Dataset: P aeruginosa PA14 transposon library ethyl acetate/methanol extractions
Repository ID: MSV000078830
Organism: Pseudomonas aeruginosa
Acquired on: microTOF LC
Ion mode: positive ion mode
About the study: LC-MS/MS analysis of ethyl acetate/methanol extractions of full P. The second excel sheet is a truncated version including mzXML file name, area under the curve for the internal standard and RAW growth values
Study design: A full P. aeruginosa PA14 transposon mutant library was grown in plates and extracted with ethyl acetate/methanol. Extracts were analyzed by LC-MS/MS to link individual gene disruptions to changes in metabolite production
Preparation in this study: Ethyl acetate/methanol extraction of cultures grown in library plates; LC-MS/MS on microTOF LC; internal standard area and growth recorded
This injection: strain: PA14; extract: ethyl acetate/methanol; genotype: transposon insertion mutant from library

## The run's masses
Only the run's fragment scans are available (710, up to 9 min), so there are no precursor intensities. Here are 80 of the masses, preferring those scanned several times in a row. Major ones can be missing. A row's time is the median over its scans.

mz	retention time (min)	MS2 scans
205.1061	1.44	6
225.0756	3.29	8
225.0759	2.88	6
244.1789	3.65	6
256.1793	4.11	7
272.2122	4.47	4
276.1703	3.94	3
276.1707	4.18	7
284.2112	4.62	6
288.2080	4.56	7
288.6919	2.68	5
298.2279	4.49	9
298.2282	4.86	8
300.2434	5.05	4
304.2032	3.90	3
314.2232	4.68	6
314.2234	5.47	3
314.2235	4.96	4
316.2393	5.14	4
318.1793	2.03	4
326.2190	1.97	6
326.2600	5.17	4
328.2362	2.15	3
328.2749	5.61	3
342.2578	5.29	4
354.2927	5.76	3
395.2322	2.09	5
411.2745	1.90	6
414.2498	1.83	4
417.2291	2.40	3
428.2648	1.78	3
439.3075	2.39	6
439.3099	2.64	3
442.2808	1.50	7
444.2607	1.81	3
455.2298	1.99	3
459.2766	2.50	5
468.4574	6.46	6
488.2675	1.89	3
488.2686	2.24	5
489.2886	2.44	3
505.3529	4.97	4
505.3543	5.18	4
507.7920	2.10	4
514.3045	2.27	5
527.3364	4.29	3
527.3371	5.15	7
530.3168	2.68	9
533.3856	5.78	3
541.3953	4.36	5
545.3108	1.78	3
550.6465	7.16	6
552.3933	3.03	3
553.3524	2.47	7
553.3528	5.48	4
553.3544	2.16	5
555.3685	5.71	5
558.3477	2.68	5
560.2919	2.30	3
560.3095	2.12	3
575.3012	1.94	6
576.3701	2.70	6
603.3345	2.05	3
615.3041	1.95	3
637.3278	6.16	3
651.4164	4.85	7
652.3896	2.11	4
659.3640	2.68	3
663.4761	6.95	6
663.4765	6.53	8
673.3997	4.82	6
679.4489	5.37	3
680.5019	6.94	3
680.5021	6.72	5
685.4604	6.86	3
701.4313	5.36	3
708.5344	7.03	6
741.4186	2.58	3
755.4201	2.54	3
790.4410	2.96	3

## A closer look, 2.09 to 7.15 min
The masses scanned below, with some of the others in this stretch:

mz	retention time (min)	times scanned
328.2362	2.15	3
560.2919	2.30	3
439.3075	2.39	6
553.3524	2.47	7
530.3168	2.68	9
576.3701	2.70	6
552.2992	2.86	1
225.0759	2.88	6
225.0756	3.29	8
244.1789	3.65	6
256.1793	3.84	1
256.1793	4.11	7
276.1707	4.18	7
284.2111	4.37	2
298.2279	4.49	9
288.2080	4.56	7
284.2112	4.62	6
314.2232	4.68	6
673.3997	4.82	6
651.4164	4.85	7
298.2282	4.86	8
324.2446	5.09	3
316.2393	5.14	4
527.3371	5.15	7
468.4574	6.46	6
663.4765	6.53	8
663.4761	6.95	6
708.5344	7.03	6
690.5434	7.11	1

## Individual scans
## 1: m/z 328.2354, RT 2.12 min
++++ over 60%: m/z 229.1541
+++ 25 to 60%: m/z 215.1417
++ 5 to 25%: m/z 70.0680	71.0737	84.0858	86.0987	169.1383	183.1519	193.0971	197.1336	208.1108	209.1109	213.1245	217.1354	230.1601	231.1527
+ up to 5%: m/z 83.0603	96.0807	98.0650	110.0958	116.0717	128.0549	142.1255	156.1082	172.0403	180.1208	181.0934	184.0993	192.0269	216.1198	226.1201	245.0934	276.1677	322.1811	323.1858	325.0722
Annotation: Best ion formula, uncertain: C14H34NO7+. This spectrum alone may not be enough to confirm it.

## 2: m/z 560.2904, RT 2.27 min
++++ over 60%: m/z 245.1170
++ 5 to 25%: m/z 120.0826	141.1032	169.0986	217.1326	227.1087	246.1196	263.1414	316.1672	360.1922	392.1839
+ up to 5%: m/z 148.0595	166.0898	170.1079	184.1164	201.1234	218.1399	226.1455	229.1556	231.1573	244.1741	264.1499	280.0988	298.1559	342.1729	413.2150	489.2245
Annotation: Ion C24H42N5O10+, likely [M+H]+ of C24H41N5O10; structure open. A better scan would help confirm this. (p = 0.83).
Assigned peaks:
245.1170 = C15H17O3+
227.1087 = C15H15O2+
217.1326 = C13H17N2O+
169.0986 = C8H13N2O2+
141.1032 = C7H13N2O+
120.0826 = C8H10N+
Possible structures for C24H41N5O10 [M+H]+ (probability):
10% CCC(C)C(NC(=O)C(CCC(=O)O)NC(=O)C(N)C(C)O)C(=O)N1CCCC1C(=O)NC(C(=O)O)C(C)O (in silico)
6% CC(C)CC(NC(=O)C(CCC(=O)O)NC(=O)C(N)C(C)O)C(=O)N1CCCC1C(=O)NC(C(=O)O)C(C)O (in silico)
84% not listed

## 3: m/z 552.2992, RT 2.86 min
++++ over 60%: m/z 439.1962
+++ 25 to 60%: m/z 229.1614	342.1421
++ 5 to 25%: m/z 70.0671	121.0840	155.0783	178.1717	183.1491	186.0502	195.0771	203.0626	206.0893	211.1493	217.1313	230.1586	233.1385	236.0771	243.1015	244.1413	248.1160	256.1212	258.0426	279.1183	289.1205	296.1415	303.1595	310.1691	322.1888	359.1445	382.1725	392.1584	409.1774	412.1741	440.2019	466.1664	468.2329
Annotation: Best ion formula, uncertain: C26H42N5O8+. This spectrum alone may not be enough to confirm it. (p = 0.74).
Assigned peaks:
468.2329 = C22H34N3O8+
439.1962 = C23H27N4O5+
409.1774 = C23H25N2O5+
392.1584 = C17H22N5O6+
382.1725 = C16H24N5O6+
342.1421 = C13H20N5O6+
310.1691 = C10H24N5O6+
256.1212 = C13H14N5O+
244.1413 = C9H18N5O3+
243.1015 = C15H15O3+
230.1586 = C9H20N5O2+
229.1614 = C16H21O+
211.1493 = C16H19+
206.0893 = C5H12N5O4+
195.0771 = C9H11N2O3+
186.0502 = C6H8N3O4+
183.1491 = C10H19N2O+

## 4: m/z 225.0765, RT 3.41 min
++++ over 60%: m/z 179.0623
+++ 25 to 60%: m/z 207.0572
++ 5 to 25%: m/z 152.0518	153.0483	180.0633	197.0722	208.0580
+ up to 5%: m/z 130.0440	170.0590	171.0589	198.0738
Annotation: Best ion formula, uncertain: C12H9N4O+. Much of the strong signal is not assigned to this ion.

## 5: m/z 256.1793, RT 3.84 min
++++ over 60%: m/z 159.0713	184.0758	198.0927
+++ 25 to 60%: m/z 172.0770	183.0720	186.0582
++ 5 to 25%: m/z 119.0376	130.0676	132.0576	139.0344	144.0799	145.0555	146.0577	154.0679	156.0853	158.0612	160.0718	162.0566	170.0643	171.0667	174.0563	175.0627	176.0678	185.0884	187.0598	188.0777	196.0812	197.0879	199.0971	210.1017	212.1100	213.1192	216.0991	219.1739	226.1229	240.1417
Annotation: Reads as calcium adduct ion (CaC12H28N2O+). A better scan would help confirm this. (p = 0.65)

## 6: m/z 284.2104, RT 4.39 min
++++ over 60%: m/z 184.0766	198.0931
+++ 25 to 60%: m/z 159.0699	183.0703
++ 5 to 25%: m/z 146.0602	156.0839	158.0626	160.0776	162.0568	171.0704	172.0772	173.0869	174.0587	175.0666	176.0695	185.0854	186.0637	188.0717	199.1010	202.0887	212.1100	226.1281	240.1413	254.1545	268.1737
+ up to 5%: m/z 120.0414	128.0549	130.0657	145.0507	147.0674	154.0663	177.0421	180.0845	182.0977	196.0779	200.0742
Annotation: Reads as calcium adduct ion (CaC14H32N2O+). A better scan would help confirm this. (p = 0.90)

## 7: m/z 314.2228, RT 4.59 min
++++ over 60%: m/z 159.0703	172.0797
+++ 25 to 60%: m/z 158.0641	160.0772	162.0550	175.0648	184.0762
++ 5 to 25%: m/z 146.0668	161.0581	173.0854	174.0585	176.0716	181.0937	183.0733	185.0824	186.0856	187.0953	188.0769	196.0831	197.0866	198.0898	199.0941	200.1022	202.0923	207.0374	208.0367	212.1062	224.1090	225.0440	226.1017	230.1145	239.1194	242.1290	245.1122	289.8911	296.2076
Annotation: Reads as calcium adduct ion (CaC17H33NNa+). (p = 0.66)

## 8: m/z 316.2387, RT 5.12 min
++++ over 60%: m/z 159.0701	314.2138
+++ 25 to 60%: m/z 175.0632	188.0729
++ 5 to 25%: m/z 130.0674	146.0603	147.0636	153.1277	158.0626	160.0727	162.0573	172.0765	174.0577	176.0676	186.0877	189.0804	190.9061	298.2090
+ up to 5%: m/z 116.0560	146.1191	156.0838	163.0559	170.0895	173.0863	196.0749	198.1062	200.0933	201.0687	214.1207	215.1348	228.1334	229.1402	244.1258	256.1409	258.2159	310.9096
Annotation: Reads as calcium adduct ion (CaC15H36N2O2+). (p = 0.79)

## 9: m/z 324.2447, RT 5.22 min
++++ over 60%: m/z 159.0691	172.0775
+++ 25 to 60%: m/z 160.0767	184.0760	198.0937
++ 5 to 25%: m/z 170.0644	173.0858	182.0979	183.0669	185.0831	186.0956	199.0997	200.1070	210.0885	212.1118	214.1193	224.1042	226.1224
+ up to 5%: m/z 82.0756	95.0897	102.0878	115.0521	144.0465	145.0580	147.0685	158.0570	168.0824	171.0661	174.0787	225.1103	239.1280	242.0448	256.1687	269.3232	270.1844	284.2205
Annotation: Reads as calcium adduct ion (CaC17H36N2O+). (p = 0.70)

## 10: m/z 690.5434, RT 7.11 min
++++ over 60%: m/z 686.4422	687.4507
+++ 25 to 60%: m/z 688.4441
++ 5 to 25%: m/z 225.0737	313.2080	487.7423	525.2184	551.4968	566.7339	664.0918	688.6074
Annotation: Best ion formula, uncertain: C38H77NO7P+.

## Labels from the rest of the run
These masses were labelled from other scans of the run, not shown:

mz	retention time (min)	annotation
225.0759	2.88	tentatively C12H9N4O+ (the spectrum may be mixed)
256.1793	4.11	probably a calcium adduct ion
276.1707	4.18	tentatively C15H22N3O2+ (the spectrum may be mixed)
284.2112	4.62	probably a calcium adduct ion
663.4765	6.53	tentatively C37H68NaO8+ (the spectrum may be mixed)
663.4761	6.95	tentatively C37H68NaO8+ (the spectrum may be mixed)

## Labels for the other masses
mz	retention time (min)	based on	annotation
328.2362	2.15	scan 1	tentatively C14H34NO7+
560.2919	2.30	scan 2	probably C24H41N5O10 [M+H]+
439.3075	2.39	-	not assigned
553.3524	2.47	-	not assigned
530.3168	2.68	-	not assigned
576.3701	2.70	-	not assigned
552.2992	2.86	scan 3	tentatively C26H42N5O8+
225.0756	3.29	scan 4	tentatively C12H9N4O+ (the spectrum may be mixed)
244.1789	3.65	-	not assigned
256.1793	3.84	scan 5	probably a calcium adduct ion
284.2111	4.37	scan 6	probably a calcium adduct ion
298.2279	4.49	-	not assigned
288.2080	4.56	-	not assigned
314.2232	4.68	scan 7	probably a calcium adduct ion
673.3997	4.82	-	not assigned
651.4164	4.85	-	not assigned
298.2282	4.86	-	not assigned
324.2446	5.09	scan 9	probably a calcium adduct ion
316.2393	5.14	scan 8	probably a calcium adduct ion
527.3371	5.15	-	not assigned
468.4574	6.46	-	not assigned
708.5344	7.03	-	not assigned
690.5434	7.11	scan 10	tentatively C38H77NO7P+